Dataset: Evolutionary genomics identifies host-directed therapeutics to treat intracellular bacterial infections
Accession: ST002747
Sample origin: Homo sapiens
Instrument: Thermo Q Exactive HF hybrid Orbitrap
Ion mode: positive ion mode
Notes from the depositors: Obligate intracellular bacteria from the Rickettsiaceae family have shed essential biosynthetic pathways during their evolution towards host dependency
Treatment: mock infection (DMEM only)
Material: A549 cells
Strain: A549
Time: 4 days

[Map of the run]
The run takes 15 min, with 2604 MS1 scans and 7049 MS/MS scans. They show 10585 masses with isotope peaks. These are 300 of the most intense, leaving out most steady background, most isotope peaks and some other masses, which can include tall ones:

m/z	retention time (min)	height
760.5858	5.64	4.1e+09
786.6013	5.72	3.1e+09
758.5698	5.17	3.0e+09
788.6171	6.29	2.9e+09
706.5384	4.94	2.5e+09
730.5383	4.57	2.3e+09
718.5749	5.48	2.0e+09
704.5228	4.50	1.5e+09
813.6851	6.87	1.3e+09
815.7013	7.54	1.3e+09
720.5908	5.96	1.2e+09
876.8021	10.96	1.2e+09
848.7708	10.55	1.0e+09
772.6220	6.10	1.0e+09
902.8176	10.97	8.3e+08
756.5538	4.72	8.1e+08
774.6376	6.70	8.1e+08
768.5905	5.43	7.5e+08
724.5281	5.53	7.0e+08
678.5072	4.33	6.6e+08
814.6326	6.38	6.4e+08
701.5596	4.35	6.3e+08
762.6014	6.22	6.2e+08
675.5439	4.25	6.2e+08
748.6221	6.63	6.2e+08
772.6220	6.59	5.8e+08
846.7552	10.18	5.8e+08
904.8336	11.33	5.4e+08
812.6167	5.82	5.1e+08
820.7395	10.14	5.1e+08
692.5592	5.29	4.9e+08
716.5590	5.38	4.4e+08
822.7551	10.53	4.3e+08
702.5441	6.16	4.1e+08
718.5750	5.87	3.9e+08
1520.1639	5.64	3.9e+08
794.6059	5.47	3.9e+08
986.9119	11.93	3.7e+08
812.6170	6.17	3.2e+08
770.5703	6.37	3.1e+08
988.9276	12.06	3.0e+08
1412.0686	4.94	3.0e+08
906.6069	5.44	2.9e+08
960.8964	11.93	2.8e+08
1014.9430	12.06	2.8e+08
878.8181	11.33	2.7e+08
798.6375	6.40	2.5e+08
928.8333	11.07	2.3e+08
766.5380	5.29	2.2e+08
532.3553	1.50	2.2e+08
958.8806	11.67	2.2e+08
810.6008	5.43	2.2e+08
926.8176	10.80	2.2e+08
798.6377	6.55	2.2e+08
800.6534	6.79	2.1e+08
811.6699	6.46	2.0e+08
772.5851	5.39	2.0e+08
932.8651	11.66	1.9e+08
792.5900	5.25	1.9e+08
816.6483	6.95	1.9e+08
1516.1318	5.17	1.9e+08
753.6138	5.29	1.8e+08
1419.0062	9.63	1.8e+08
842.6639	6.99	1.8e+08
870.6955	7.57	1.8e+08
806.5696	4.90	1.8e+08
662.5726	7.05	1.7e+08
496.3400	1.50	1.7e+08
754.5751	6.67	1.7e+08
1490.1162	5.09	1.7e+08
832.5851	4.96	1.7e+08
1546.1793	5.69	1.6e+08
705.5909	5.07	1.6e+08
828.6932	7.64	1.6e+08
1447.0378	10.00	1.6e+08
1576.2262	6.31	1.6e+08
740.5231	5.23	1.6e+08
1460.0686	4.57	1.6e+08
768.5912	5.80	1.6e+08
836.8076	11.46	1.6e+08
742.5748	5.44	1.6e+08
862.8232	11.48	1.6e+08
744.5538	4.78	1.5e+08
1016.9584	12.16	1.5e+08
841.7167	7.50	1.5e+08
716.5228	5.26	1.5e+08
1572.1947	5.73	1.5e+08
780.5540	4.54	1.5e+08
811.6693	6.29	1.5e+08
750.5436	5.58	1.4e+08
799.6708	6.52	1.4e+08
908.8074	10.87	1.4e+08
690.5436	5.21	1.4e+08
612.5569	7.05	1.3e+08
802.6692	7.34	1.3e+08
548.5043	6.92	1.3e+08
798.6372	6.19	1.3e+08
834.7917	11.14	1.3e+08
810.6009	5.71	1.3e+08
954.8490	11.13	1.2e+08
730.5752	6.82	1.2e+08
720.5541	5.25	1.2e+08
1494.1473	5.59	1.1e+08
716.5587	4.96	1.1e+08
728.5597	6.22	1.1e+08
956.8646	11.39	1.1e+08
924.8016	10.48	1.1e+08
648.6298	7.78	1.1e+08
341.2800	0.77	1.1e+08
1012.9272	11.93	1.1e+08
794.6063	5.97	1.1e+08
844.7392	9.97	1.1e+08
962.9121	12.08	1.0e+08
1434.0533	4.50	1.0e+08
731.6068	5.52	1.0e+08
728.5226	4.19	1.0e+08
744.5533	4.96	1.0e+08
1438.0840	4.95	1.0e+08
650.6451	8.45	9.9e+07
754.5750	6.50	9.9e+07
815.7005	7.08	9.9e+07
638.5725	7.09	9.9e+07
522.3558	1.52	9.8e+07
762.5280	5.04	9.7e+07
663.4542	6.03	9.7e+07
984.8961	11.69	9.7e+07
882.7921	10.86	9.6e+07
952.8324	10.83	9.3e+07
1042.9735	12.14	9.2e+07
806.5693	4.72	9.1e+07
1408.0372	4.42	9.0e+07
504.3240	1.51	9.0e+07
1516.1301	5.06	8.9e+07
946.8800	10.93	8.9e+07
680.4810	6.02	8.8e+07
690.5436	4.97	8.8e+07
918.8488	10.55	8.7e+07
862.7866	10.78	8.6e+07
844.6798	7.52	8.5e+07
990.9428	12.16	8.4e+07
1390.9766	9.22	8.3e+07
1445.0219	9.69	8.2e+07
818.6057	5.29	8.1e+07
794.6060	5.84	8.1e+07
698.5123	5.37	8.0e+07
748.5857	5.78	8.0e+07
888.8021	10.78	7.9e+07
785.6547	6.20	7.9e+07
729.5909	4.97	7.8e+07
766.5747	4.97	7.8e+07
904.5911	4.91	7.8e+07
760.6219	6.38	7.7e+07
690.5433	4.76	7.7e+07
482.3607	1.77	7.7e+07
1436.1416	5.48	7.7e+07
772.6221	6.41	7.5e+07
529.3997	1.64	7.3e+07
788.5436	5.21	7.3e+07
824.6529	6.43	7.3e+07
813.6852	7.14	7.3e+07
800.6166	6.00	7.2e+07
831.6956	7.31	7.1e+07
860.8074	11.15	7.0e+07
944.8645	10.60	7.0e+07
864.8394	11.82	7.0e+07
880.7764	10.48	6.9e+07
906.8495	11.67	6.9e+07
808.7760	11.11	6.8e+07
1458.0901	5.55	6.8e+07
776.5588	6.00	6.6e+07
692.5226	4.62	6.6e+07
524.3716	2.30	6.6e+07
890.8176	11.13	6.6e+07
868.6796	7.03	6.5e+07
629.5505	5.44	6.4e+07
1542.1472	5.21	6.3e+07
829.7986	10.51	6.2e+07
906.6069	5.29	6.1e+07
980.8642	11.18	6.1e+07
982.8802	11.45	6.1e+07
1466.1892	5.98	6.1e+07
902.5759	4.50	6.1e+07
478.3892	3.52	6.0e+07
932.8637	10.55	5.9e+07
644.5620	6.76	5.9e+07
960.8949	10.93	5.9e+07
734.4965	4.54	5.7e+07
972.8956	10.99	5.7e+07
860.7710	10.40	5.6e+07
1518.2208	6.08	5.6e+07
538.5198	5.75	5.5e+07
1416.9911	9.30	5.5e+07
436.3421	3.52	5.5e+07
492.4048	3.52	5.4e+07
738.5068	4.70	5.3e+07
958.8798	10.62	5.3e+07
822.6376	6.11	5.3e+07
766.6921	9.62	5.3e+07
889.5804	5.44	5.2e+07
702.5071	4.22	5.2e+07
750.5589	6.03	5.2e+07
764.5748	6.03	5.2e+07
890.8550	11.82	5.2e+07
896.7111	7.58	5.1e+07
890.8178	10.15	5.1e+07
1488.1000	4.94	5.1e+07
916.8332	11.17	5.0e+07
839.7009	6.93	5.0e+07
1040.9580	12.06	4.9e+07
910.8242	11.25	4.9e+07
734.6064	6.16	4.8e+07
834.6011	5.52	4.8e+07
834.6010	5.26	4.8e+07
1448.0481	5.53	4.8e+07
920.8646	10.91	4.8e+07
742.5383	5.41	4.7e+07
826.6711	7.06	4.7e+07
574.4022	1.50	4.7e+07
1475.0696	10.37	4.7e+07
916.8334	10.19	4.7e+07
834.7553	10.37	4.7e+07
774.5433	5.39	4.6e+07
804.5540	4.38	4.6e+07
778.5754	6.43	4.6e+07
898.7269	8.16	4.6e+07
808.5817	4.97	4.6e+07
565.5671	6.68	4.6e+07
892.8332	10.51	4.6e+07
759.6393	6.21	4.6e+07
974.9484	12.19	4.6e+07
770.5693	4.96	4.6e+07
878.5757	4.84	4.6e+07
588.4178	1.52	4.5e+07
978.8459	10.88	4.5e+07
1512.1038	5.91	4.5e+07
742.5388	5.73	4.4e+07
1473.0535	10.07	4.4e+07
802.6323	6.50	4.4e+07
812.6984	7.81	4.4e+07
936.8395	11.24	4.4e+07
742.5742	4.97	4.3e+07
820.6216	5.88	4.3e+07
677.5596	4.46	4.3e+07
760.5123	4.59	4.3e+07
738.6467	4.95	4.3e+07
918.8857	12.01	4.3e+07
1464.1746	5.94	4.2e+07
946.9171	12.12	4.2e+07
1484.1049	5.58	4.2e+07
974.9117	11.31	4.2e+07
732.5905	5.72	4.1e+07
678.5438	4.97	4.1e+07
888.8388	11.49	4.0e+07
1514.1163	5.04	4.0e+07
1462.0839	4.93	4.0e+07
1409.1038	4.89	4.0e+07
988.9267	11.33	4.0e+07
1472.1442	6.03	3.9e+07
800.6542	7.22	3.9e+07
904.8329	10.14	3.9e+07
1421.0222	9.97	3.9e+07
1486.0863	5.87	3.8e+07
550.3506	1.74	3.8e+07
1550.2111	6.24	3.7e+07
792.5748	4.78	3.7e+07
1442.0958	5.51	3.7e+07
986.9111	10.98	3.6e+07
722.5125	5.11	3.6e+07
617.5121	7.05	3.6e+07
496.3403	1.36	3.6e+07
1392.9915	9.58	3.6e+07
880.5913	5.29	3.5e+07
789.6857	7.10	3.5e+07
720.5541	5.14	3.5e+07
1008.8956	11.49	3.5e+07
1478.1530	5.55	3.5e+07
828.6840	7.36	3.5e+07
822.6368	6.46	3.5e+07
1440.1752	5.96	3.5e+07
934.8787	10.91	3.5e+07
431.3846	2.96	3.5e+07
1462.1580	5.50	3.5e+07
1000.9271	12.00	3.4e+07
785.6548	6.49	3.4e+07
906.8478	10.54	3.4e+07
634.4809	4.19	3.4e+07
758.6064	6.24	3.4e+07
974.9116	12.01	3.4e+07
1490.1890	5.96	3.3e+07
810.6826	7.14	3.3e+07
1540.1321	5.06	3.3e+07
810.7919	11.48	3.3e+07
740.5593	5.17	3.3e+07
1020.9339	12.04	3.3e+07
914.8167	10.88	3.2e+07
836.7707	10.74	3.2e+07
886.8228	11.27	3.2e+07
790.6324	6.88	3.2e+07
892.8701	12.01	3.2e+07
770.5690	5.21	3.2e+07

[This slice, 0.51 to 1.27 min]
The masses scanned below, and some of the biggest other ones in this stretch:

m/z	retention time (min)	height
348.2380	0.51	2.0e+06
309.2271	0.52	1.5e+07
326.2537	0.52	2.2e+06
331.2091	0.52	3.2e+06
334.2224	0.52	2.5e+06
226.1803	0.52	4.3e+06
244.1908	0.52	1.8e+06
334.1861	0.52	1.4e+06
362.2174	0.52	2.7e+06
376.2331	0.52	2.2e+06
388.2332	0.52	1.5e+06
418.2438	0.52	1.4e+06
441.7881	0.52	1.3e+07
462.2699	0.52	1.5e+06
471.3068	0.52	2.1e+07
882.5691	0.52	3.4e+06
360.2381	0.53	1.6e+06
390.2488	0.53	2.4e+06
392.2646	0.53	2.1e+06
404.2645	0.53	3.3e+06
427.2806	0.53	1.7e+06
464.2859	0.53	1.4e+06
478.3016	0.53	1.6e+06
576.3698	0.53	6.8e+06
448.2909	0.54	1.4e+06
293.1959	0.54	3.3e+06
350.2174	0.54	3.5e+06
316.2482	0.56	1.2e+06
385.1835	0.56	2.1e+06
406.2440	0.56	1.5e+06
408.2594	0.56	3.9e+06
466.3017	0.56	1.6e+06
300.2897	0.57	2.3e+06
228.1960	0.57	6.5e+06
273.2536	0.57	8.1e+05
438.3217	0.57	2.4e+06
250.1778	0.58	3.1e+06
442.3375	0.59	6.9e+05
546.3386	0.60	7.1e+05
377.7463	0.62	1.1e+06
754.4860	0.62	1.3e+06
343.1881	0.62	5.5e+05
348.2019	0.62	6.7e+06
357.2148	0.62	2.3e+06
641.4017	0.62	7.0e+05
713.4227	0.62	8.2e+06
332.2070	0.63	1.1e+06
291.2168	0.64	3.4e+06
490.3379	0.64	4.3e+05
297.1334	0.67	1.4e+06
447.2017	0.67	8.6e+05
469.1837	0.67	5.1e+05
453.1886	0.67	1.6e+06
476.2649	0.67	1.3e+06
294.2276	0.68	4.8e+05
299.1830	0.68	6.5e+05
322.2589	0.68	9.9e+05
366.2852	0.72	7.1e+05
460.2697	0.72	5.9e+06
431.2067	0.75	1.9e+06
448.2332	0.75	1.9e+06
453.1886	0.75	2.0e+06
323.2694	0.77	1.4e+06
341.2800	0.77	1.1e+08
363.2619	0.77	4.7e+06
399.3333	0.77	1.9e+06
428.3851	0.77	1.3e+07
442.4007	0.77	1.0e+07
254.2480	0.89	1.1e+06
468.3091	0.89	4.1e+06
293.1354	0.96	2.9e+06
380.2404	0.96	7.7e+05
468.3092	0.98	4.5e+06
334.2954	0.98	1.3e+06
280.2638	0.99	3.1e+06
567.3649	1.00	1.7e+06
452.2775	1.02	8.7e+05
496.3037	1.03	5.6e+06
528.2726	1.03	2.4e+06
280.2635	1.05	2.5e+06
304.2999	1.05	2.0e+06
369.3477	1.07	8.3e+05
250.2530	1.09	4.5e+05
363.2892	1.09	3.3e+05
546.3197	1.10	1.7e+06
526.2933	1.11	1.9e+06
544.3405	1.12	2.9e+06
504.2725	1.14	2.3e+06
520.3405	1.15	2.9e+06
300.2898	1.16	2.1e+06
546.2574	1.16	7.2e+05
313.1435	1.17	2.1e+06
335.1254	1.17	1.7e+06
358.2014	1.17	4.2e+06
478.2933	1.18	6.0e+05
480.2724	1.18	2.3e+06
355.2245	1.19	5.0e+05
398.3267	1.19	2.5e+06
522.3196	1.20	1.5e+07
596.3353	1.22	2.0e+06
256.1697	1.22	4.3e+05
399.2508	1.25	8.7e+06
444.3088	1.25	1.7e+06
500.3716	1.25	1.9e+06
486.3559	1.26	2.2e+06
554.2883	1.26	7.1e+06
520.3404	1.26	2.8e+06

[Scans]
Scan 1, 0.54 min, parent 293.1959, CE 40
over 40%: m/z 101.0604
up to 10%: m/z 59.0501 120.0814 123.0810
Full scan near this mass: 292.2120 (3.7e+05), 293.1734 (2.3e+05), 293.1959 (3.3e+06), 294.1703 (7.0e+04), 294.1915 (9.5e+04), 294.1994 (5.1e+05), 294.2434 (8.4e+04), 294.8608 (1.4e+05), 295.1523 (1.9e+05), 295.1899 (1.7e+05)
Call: C14H29O6+; most likely C14H28O6 as [M+H]+. No structure assigned. (p = 0.95).
Peak formulas, by exact mass:
59.0501: C3H7O+
101.0604: C5H9O2+

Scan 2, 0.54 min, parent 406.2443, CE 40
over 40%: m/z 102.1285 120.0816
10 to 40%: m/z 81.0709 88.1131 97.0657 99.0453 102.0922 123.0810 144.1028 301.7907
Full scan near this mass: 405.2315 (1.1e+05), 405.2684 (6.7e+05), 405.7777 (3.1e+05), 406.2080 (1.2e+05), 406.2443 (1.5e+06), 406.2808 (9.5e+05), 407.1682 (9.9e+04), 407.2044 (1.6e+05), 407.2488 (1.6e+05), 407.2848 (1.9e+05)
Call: Tentative composition C19H36NO8+. A better scan would help confirm this. (p = 0.75).
Peak formulas, by exact mass:
81.0709: C6H9+
97.0657: C6H9O+
99.0453: C5H7O2+
123.0810: C8H11O+

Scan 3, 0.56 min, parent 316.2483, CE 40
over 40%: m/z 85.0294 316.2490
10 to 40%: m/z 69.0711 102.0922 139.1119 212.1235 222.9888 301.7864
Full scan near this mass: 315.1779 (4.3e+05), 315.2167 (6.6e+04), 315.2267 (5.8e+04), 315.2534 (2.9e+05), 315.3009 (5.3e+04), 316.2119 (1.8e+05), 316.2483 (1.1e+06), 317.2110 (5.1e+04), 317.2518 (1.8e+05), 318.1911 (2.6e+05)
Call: The ion is C17H34NO4+. (p = 1.00). Class: Fatty Acyls.
Peak formulas, by exact mass:
69.0711: C5H9+
85.0294: C4H5O2+
102.0922: C5H12NO+
139.1119: C9H15O+
316.2490: C17H34NO4+ precursor

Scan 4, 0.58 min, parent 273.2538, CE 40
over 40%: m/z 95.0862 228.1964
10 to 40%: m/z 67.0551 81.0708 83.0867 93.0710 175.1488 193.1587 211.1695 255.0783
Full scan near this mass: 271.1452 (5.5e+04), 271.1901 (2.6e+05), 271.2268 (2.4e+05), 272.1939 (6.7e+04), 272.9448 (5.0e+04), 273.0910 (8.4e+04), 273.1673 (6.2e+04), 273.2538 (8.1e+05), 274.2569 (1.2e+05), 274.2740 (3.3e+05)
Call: The ion is C15H33N2O2+. This ion alone may not settle the call. (p = 0.95).
Peak formulas, by exact mass:
67.0551: C5H7+
81.0708: C6H9+
83.0867: C6H11+
93.0710: C7H9+
95.0862: C7H11+
228.1964: C13H26NO2+

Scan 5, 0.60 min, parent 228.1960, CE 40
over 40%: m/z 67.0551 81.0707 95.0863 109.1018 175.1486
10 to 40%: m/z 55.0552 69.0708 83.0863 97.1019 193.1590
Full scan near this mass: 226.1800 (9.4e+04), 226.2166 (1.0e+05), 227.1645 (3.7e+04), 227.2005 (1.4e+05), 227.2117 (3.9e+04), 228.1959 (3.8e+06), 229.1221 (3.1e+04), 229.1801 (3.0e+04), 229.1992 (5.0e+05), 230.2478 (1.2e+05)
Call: The ion is C13H26NO2+. (p = 1.00).
Peak formulas, by exact mass:
55.0552: C4H7+
67.0551: C5H7+
69.0708: C5H9+
81.0707: C6H9+
83.0863: C6H11+
95.0863: C7H11+
97.1019: C7H13+
109.1018: C8H13+
175.1486: C13H19+

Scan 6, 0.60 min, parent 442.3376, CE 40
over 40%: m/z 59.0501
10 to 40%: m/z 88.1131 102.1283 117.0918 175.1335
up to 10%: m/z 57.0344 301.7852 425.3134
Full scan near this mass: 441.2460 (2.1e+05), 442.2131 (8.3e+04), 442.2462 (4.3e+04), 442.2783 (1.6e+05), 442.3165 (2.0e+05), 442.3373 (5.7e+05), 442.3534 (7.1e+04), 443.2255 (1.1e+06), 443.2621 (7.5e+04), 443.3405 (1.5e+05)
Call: The ion is C21H48NO8+. (p = 1.00). Class: Organooxygen compounds.
Peak formulas, by exact mass:
57.0344: C3H5O+
59.0501: C3H7O+
117.0918: C6H13O2+
175.1335: C9H19O3+
425.3134: C21H45O8+

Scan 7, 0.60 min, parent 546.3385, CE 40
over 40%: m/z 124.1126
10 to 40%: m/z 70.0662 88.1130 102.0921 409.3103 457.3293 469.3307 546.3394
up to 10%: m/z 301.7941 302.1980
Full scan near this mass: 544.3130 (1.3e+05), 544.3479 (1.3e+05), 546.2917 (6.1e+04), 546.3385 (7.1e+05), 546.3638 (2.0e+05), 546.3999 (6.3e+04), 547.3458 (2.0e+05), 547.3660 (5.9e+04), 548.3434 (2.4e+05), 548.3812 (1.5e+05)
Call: Small ions: 124.1126 C8H14N+, 102.0921 C5H12NO+, 88.1130 C5H14N+. Formula: undetermined. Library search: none.

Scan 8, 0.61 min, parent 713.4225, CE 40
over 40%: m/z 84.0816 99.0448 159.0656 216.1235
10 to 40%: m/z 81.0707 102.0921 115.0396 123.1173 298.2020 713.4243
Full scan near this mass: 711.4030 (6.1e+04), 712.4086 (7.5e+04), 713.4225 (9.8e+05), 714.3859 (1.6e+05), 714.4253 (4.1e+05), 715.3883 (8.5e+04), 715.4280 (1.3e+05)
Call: Tentative composition C36H61N2O12+. (p = 0.67).
Peak formulas, by exact mass:
81.0707: C6H9+
84.0816: C5H10N+
99.0448: C5H7O2+
102.0921: C5H12NO+
115.0396: C5H7O3+
123.1173: C9H15+
159.0656: C7H11O4+
216.1235: C10H18NO4+
713.4243: C36H61N2O12+ precursor

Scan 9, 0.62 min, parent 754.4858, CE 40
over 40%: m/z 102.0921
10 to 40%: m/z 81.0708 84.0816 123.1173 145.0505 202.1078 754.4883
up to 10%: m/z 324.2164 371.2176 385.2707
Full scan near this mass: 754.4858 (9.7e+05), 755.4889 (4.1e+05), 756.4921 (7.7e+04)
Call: Small ions: 145.0505 C6H9O4+, 123.1173 C9H15+, 102.0921 C5H12NO+, 84.0816 C5H10N+, 81.0708 C6H9+. Commonly read as 84.0816 (lysine or pipecolate immonium), though other structures fit. Formula: undetermined. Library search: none.

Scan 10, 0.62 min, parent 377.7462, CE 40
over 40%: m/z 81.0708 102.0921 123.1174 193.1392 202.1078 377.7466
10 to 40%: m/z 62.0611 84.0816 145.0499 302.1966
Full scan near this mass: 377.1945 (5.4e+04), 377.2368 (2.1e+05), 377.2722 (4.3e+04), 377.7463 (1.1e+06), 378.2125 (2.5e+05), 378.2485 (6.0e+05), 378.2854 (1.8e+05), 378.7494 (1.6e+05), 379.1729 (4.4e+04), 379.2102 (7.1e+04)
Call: Small ions: 123.1174 C9H15+, 102.0921 C5H12NO+, 84.0816 C5H10N+, 81.0708 C6H9+. Commonly read as 84.0816 (lysine or pipecolate immonium), though other structures fit. Formula: undetermined. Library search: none.

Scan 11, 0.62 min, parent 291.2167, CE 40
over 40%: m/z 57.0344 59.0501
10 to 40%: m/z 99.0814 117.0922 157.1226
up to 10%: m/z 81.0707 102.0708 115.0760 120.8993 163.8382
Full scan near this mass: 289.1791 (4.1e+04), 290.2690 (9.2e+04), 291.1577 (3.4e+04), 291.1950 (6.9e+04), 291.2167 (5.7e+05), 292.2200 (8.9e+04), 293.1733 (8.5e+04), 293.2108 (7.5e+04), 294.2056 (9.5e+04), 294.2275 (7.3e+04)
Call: Tentatively C=CCOCC(C)OCC(C)OCC(C)OCC(C)O or a related isomer (C15H30O5, [M+H]+). (p = 0.51).
Peak formulas, by exact mass:
57.0344: C3H5O+
59.0501: C3H7O+
81.0707: C6H9+
99.0814: C6H11O+
115.0760: C6H11O2+
117.0922: C6H13O2+
157.1226: C9H17O2+
Chance of each structure for C15H30O5 [M+H]+:
0.40 C=CCOCC(C)OCC(C)OCC(C)OCC(C)O
0.18 2-[2-[2-(2-prop-2-enoxypropoxy)propoxy]propoxy]propan-1-ol, C=CCOC(C)COC(C)COC(C)COC(C)CO
0.42 not listed

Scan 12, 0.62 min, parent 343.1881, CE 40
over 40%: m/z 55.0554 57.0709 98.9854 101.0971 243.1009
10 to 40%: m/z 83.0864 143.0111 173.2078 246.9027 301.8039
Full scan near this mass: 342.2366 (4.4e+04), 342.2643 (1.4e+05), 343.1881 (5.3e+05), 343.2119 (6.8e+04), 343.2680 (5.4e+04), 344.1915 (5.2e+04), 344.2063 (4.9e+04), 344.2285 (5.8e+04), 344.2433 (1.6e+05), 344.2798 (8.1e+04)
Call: C14H32O7P+; most likely C14H31O7P as [M+H]+. No structure assigned. (p = 0.91). Class: Organic phosphoric acids and derivatives.
Peak formulas, by exact mass:
55.0554: C4H7+
57.0709: C4H9+
83.0864: C6H11+
98.9854: H4O4P+
101.0971: C6H13O+
143.0111: C2H8O5P+
243.1009: C8H20O6P+

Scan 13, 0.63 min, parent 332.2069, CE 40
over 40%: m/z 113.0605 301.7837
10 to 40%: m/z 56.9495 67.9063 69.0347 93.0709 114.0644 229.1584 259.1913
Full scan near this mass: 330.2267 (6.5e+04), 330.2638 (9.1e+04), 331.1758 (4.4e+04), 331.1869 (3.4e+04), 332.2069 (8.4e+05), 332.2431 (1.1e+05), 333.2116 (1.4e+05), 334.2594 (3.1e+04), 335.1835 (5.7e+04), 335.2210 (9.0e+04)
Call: Tentative composition C16H30NO6+. This ion alone may not settle the call. Some main peaks are unassigned, so the spectrum may be mixed.

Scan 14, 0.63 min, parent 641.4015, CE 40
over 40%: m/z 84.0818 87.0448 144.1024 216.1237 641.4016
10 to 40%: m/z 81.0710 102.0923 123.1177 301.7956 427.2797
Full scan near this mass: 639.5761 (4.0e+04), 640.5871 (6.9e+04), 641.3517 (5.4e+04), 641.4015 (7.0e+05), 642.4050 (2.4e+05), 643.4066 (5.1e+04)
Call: Small ions: 144.1024 C7H14NO2+, 123.1177 C9H15+, 102.0923 C5H12NO+, 87.0448 C4H7O2+, 84.0818 C5H10N+, 81.0710 C6H9+. Commonly read as 84.0818 (lysine or pipecolate immonium), though other structures fit. Formula: undetermined. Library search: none.

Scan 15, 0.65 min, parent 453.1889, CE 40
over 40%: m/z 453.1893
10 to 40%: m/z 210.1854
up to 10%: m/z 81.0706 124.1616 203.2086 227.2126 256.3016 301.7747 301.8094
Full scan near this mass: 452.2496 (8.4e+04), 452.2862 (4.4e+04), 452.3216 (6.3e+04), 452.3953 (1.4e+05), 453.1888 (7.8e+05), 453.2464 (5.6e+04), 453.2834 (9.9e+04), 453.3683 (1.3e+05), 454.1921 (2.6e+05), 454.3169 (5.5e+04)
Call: The ion is C24H30NaO7+. This ion alone may not settle the call.

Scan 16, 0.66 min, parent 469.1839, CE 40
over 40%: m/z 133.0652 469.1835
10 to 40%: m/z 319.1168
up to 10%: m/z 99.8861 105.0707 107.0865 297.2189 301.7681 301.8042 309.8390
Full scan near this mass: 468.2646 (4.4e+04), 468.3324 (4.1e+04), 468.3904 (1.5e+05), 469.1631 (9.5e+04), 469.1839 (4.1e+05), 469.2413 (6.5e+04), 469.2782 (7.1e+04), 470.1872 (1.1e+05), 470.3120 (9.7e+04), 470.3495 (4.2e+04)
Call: Small ions: 133.0652 C9H9O+, 107.0865 C8H11+, 105.0707 C8H9+. Formula candidates: C24H30NaO8+ 0.49. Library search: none.

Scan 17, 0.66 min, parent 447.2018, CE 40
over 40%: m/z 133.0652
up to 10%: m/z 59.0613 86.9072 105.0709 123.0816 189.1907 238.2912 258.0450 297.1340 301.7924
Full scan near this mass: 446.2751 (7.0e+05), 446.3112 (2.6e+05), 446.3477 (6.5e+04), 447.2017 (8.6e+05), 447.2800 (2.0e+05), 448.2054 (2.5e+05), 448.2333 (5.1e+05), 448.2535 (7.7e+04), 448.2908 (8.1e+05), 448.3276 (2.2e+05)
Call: C24H31O8+; most likely C24H30O8 as [M+H]+. No structure assigned. (p = 0.79). Class: Benzene and substituted derivatives.
Peak formulas, by exact mass:
105.0709: C8H9+
133.0652: C9H9O+

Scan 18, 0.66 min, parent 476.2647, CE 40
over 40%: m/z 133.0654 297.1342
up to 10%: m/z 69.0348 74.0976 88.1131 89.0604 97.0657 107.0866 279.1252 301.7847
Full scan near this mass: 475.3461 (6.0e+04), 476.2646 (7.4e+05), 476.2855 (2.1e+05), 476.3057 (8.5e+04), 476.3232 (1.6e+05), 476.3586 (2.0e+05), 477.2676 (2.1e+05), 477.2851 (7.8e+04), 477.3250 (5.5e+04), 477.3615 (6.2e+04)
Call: Tentative composition C26H38NO7+. (p = 0.52).
Peak formulas, by exact mass:
69.0348: C4H5O+
97.0657: C6H9O+
107.0866: C8H11+
133.0654: C9H9O+
279.1252: C15H19O5+

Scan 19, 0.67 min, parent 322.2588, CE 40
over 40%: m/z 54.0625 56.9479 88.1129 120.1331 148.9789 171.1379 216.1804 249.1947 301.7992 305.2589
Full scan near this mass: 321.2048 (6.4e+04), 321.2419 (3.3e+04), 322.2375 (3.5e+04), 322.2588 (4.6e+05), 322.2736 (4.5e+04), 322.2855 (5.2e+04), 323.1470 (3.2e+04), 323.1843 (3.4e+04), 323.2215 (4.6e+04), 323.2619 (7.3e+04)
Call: The ion is C16H36NO5+. A better scan would help confirm this.

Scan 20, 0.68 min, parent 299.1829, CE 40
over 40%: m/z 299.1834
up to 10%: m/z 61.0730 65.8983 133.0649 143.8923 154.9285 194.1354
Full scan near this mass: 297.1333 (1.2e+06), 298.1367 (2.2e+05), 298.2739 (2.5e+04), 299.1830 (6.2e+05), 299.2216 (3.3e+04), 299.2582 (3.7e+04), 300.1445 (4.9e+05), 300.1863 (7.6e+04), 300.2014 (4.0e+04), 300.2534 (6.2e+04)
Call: The ion is C14H28NaO5+. This ion alone may not settle the call.

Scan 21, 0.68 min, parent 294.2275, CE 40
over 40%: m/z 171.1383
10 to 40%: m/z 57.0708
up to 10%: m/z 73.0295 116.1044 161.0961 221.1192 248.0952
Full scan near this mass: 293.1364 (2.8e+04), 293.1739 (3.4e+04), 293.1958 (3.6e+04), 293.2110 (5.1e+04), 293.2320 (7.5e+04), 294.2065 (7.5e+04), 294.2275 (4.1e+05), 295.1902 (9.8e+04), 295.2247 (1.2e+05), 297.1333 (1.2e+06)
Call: C14H32NO5+; most likely C14H28O5 as [M+NH4]+. No structure assigned. Some main peaks are unassigned, so the spectrum may be mixed.

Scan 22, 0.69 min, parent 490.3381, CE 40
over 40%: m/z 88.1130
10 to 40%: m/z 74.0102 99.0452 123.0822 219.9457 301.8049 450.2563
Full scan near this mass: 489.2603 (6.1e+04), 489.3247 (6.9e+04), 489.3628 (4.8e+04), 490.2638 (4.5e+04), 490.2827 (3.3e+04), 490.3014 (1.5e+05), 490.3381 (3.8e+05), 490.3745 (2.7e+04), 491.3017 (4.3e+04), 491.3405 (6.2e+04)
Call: Small ions: 99.0452 C5H7O2+, 88.1130 C5H14N+. Formula: undetermined. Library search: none.

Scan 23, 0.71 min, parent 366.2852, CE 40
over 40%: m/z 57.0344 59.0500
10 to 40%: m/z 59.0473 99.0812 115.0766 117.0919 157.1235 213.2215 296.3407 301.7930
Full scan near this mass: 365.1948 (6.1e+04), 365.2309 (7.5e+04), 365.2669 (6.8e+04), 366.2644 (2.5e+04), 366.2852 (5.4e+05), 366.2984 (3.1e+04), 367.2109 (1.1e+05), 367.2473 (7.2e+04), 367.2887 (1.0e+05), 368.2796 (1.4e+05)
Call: C18H40NO6+; most likely C18H36O6 as [M+NH4]+. No structure assigned. A better scan would help confirm this. (p = 0.92).
Peak formulas, by exact mass:
57.0344: C3H5O+
59.0500: C3H7O+
99.0812: C6H11O+
115.0766: C6H11O2+
117.0919: C6H13O2+
157.1235: C9H17O2+
Chance of each structure for C18H36O6 [M+NH4]+:
0.34 C=CCOCC(C)OCC(C)OCC(C)OCC(C)OCC(C)O
0.15 C=CCOC(C)COC(C)COC(C)COC(C)COC(C)CO
0.15 CC1COC(C)COC(C)COC(C)COC(C)COC(C)CO1
0.36 not listed

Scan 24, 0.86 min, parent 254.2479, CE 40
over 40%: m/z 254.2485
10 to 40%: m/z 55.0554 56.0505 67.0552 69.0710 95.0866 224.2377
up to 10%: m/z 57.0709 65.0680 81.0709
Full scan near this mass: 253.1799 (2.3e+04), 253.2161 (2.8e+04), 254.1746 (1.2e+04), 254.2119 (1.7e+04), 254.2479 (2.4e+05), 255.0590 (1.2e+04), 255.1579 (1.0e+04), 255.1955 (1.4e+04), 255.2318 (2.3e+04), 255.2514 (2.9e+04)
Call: C16H32NO+; most likely C16H31NO as [M+H]+. No structure assigned. (p = 0.86).
Peak formulas, by exact mass:
55.0554: C4H7+
56.0505: C3H6N+
57.0709: C4H9+
67.0552: C5H7+
69.0710: C5H9+
81.0709: C6H9+
95.0866: C7H11+
254.2485: C16H32NO+ precursor

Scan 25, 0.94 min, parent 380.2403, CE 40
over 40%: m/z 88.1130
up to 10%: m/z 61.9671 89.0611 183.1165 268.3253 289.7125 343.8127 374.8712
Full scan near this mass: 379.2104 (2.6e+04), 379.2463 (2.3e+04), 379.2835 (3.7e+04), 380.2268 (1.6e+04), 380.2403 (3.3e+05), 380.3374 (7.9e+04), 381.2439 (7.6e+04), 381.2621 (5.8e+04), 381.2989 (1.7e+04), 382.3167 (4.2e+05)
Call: Small ions: 88.1130 C5H14N+. Formula candidates: C25H34NS+ 0.15. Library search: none.

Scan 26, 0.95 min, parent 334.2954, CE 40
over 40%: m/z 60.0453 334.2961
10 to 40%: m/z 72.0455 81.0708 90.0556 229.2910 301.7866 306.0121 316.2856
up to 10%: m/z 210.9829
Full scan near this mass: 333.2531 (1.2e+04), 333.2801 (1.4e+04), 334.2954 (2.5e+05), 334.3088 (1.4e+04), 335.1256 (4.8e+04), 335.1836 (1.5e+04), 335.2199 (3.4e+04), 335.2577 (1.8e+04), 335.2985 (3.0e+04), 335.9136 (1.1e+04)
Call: C18H40NO4+; most likely C18H39NO4 as [M+H]+. No structure assigned. (p = 0.89).
Peak formulas, by exact mass:
60.0453: C2H6NO+
72.0455: C3H6NO+
81.0708: C6H9+
90.0556: C3H8NO2+
316.2856: C18H38NO3+
334.2961: C18H40NO4+ precursor

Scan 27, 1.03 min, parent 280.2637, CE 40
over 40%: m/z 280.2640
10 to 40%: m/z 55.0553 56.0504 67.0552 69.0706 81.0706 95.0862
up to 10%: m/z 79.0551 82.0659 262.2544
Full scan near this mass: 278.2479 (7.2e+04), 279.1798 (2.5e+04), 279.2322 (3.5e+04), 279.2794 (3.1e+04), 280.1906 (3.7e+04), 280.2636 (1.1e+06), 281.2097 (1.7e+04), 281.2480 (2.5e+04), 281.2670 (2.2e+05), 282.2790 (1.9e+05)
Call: The ion is C18H34NO+. Possibly formed in the source. (p = 0.99).
Peak formulas, by exact mass:
55.0553: C4H7+
56.0504: C3H6N+
67.0552: C5H7+
69.0706: C5H9+
79.0551: C6H7+
81.0706: C6H9+
82.0659: C5H8N+
95.0862: C7H11+
262.2544: C18H32N+
280.2640: C18H34NO+ precursor

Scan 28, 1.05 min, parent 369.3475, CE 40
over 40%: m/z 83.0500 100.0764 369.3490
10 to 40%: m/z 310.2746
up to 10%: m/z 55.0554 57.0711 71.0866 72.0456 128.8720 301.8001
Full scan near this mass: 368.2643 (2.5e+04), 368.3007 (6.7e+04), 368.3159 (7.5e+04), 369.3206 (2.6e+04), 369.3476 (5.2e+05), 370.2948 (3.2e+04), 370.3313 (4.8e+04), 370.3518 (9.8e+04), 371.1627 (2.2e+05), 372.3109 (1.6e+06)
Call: The ion is C22H45N2O2+. (p = 0.98).
Peak formulas, by exact mass:
55.0554: C4H7+
57.0711: C4H9+
71.0866: C5H11+
72.0456: C3H6NO+
83.0500: C5H7O+
100.0764: C5H10NO+
369.3490: C22H45N2O2+ precursor

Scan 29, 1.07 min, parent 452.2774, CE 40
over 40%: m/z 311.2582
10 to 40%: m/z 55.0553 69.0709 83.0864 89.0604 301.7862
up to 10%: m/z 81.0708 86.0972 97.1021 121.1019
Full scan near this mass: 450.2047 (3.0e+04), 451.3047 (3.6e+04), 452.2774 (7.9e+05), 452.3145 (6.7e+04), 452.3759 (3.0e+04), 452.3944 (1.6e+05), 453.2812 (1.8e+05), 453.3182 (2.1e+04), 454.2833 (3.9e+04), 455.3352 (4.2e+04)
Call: lysophosphatidylethanolamine; LPE 16:1; C21H42NO7P; [M+H]+.
Peak formulas, by exact mass:
55.0553: C4H7+
69.0709: C5H9+
81.0708: C6H9+
83.0864: C6H11+
89.0604: C4H9O2+
97.1021: C7H13+
121.1019: C9H13+

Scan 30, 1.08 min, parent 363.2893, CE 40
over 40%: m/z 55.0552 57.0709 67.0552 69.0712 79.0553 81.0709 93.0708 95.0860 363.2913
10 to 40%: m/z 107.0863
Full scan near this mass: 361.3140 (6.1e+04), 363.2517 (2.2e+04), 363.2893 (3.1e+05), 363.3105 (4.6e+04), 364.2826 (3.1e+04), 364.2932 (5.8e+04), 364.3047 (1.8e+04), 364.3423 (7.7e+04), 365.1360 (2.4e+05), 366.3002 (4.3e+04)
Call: The ion is C23H39O3+. (p = 0.95).
Peak formulas, by exact mass:
55.0552: C4H7+
57.0709: C4H9+
67.0552: C5H7+
69.0712: C5H9+
79.0553: C6H7+
81.0709: C6H9+
93.0708: C7H9+
95.0860: C7H11+
107.0863: C8H11+
363.2913: C23H39O3+ precursor

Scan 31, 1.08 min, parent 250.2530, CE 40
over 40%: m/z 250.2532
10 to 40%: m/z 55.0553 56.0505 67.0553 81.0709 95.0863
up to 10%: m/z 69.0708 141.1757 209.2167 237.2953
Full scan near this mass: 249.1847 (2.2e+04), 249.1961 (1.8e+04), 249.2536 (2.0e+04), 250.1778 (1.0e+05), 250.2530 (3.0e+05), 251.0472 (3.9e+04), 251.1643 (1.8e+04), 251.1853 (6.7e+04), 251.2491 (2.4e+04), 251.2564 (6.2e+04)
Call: The ion is C17H32N+. (p = 0.99).
Peak formulas, by exact mass:
55.0553: C4H7+
56.0505: C3H6N+
67.0553: C5H7+
69.0708: C5H9+
81.0709: C6H9+
95.0863: C7H11+
250.2532: C17H32N+ precursor

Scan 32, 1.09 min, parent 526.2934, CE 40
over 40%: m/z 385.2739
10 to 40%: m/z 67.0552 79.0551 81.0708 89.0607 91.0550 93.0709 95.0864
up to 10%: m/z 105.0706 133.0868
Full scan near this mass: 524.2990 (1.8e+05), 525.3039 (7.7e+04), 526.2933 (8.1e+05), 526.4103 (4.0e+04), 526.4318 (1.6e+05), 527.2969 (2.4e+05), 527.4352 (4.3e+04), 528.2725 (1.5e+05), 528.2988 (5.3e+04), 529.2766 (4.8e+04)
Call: LPE 22:6, C27H44NO7P, [M+H]+; lysophosphatidylethanolamine by its class-specific fragments.
Peak formulas, by exact mass:
67.0552: C5H7+
79.0551: C6H7+
81.0708: C6H9+
91.0550: C7H7+
93.0709: C7H9+
95.0864: C7H11+
105.0706: C8H9+

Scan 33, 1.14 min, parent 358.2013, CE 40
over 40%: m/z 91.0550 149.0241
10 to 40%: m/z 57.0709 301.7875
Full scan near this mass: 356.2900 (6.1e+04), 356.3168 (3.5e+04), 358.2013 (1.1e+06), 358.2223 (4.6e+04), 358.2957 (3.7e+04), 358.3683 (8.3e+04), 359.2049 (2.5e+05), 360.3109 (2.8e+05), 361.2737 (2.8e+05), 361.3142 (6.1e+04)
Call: The ion is C21H28NO4+. (p = 0.99). Class: Benzene and substituted derivatives.
Peak formulas, by exact mass:
57.0709: C4H9+
91.0550: C7H7+
149.0241: C8H5O3+

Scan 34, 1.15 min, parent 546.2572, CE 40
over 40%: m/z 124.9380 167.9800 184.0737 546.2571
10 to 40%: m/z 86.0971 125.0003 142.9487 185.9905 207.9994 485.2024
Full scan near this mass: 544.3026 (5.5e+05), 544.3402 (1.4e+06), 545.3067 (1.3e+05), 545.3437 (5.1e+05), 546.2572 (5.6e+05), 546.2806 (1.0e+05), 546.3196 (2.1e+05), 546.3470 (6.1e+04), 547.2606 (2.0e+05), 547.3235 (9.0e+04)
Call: Small ions: 86.0971 C5H12N+. Formula: undetermined. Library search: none.

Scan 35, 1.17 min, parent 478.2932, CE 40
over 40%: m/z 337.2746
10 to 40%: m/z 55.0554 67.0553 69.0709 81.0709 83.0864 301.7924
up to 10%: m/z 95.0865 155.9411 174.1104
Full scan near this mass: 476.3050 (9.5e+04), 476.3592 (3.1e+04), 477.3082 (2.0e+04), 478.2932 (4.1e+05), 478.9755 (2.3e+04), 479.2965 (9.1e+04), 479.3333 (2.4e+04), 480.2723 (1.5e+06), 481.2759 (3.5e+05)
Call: lysophosphatidylethanolamine; LPE 18:2; C23H44NO7P; [M+H]+.
Peak formulas, by exact mass:
55.0554: C4H7+
67.0553: C5H7+
69.0709: C5H9+
81.0709: C6H9+
83.0864: C6H11+
95.0865: C7H11+

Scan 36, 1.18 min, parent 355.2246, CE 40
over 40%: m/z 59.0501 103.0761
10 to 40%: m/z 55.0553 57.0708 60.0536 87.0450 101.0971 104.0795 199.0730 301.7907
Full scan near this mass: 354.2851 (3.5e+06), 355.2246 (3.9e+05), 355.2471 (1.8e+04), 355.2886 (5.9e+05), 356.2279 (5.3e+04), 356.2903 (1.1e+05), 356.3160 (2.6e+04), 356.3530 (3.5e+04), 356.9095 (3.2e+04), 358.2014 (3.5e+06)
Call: C16H36O6P+; most likely C16H35O6P as [M+H]+. No structure assigned. (p = 0.92).
Peak formulas, by exact mass:
55.0553: C4H7+
57.0708: C4H9+
59.0501: C3H7O+
87.0450: C4H7O2+
101.0971: C6H13O+
103.0761: C5H11O2+
Chance of each structure for C16H35O6P [M+H]+:
0.17 CCCCOCCOP(=O)(OCCCC)OCCOCCCC (in silico)
0.04 bis(2-hexoxyethyl) hydrogen phosphate, CCCCCCOCCOP(=O)(O)OCCOCCCCCC
0.79 not listed

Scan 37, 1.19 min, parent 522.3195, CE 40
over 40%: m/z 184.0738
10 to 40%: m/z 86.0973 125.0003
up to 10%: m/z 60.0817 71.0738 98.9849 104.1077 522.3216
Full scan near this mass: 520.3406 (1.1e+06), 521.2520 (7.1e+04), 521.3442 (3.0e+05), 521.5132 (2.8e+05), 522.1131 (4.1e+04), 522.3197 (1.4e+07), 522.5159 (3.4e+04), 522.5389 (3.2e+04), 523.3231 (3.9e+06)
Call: Lipid PC 17:1 (C25H49NO8P, [M]+); chains and positions are not fixed. (p = 0.93).
Peak formulas, by exact mass:
60.0817: C3H10N+
86.0973: C5H12N+
125.0003: C2H6O4P+
184.0738: C5H15NO4P+
522.3216: C25H49NO8P+ precursor

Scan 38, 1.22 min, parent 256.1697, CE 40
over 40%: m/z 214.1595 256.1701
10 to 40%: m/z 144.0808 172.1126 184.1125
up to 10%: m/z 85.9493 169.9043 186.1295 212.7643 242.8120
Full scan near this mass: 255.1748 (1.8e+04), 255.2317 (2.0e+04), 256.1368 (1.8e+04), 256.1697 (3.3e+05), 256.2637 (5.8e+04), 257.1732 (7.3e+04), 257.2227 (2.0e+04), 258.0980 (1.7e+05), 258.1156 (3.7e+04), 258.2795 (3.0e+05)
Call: The ion is C17H22NO+. (p = 0.99).
Peak formulas, by exact mass:
144.0808: C10H10N+
172.1126: C12H14N+
184.1125: C13H14N+
186.1295: C13H16N+
214.1595: C15H20N+
256.1701: C17H22NO+ precursor

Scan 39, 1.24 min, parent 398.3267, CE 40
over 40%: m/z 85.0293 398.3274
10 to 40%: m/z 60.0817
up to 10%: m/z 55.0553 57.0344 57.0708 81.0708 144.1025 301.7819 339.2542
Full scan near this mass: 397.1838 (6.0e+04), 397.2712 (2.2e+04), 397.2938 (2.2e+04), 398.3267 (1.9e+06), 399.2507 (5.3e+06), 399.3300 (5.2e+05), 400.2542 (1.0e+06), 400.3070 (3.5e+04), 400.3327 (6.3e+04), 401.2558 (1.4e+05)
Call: acylcarnitine; CAR 16:1; C23H43NO4; [M+H]+.
Peak formulas, by exact mass:
60.0817: C3H10N+
85.0293: C4H5O2+
398.3274: C23H44NO4+ precursor

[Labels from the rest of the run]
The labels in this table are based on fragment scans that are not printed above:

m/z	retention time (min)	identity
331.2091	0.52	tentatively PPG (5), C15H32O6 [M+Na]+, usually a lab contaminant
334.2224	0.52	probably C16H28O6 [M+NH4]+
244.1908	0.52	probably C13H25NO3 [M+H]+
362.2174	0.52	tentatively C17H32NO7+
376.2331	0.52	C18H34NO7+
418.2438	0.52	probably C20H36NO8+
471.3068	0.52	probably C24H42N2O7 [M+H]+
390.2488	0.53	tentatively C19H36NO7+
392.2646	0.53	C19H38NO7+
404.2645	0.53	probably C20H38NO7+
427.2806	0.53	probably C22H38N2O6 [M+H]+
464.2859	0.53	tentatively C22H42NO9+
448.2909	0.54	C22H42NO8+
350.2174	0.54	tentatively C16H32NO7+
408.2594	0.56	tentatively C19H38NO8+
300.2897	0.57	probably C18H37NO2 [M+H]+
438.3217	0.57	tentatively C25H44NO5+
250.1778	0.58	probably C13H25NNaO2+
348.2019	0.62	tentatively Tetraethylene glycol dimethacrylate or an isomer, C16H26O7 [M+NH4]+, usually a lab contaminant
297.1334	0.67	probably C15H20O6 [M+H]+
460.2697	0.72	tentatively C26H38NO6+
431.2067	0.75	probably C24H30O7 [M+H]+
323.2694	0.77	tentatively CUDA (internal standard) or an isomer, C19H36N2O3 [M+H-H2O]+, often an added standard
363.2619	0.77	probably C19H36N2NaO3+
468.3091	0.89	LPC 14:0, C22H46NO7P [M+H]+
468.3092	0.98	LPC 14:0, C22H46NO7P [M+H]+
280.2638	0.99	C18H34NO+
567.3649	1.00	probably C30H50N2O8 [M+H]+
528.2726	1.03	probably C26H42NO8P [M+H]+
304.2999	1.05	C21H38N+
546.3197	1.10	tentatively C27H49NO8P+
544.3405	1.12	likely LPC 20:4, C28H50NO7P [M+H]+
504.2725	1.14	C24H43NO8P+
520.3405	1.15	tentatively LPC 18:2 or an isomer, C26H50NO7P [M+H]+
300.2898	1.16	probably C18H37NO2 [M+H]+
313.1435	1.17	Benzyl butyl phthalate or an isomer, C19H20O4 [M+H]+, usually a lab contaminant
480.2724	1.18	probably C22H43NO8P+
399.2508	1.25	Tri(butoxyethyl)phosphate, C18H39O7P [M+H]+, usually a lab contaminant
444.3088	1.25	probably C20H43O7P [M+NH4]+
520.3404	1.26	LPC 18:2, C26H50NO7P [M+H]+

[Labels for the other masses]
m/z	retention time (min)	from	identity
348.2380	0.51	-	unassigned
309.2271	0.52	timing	probably [M+H]+ of the molecule that gives 331.2091 (tentatively PPG (5)), usually a lab contaminant
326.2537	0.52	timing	probably [M+NH4]+ of the molecule that gives 331.2091 (tentatively PPG (5)), usually a lab contaminant
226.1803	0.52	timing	probably [M+H-H2O]+ of the molecule that gives 244.1908 (C13H25NO3)
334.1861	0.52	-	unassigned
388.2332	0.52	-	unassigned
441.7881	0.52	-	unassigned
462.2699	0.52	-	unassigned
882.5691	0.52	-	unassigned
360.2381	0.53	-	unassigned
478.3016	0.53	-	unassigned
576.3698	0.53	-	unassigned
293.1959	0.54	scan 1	probably C14H28O6 [M+H]+
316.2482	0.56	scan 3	C17H34NO4+
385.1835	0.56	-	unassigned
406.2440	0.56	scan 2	tentatively C19H36NO8+
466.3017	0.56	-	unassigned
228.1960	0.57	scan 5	C13H26NO2+
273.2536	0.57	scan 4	probably C15H33N2O2+
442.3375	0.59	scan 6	C21H48NO8+
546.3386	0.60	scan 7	unassigned
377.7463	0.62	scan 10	unassigned
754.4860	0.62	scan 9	unassigned
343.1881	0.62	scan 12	probably C14H31O7P [M+H]+
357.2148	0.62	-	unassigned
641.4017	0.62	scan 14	unassigned
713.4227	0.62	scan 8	tentatively C36H61N2O12+
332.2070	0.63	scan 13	tentatively C16H30NO6+ (the spectrum may be mixed)
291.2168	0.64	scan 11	tentatively C=CCOCC(C)OCC(C)OCC(C)OCC(C)O or an isomer, C15H30O5 [M+H]+, usually a lab contaminant
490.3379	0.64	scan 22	unassigned
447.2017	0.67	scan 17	probably C24H30O8 [M+H]+
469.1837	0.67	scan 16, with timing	probably [M+Na]+ of the molecule that gives 447.2017 (C24H30O8)
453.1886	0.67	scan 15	probably C24H30NaO7+
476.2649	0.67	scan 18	tentatively C26H38NO7+
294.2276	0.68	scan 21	probably C14H28O5 [M+NH4]+ (the spectrum may be mixed)
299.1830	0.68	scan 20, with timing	probably [M+Na]+ of the molecule that gives 294.2276 (C14H28O5)
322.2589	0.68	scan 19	probably C16H36NO5+
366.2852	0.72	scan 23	probably C18H36O6 [M+NH4]+
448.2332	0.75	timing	probably [M+NH4]+ of the molecule that gives 431.2067 (C24H30O7)
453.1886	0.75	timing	probably [M+Na]+ of the molecule that gives 431.2067 (C24H30O7)
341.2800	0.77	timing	probably [M+H]+ of the molecule that gives 323.2694 (tentatively CUDA (internal standard) or an isomer), often an added standard
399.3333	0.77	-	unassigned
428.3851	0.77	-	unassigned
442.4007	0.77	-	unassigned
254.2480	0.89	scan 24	probably C16H31NO [M+H]+
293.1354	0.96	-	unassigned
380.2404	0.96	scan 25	unassigned
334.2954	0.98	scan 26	probably C18H39NO4 [M+H]+
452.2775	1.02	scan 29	LPE 16:1, C21H42NO7P [M+H]+
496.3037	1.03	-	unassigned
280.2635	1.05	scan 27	C18H34NO+
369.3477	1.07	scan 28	C22H45N2O2+
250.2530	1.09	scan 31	C17H32N+
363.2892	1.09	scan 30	C23H39O3+
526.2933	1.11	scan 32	LPE 22:6, C27H44NO7P [M+H]+
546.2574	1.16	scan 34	unassigned
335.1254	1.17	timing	probably [M+Na]+ of the molecule that gives 313.1435 (Benzyl butyl phthalate or an isomer), usually a lab contaminant
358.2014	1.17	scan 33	C21H28NO4+
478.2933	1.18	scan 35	LPE 18:2, C23H44NO7P [M+H]+
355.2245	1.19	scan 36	probably C16H35O6P [M+H]+
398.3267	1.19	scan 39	CAR 16:1, C23H43NO4 [M+H]+
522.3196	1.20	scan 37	PC 17:1, C25H49NO8P [M]+
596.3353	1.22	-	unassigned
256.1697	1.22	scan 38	C17H22NO+
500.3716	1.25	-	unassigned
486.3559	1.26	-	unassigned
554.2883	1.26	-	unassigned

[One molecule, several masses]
- At 0.52 min, 3 masses probably come from one molecule, tentatively PPG (5) (C15H32O6), usually a lab contaminant: 331.2091 [M+Na]+, 309.2271 [M+H]+ and 326.2537 [M+NH4]+.
- At 0.52 min, 2 masses probably come from one molecule, C13H25NO3: 244.1908 [M+H]+ and 226.1803 [M+H-H2O]+.
- At 0.67 min, 2 masses probably come from one molecule, C24H30O8: 447.2017 [M+H]+ and 469.1837 [M+Na]+.
- At 0.68 min, 2 masses probably come from one molecule, C14H28O5: 294.2276 [M+NH4]+ and 299.1830 [M+Na]+.
- At 0.75 min, 3 masses probably come from one molecule, C24H30O7: 431.2067 [M+H]+, 453.1886 [M+Na]+ and 448.2332 [M+NH4]+.
- At 0.77 min, 2 masses probably come from one molecule, tentatively CUDA (internal standard) or an isomer (C19H36N2O3), often an added standard: 323.2694 [M+H-H2O]+ and 341.2800 [M+H]+.
- At 1.17 min, 2 masses probably come from one molecule, Benzyl butyl phthalate or an isomer (C19H20O4), usually a lab contaminant: 313.1435 [M+H]+ and 335.1254 [M+Na]+.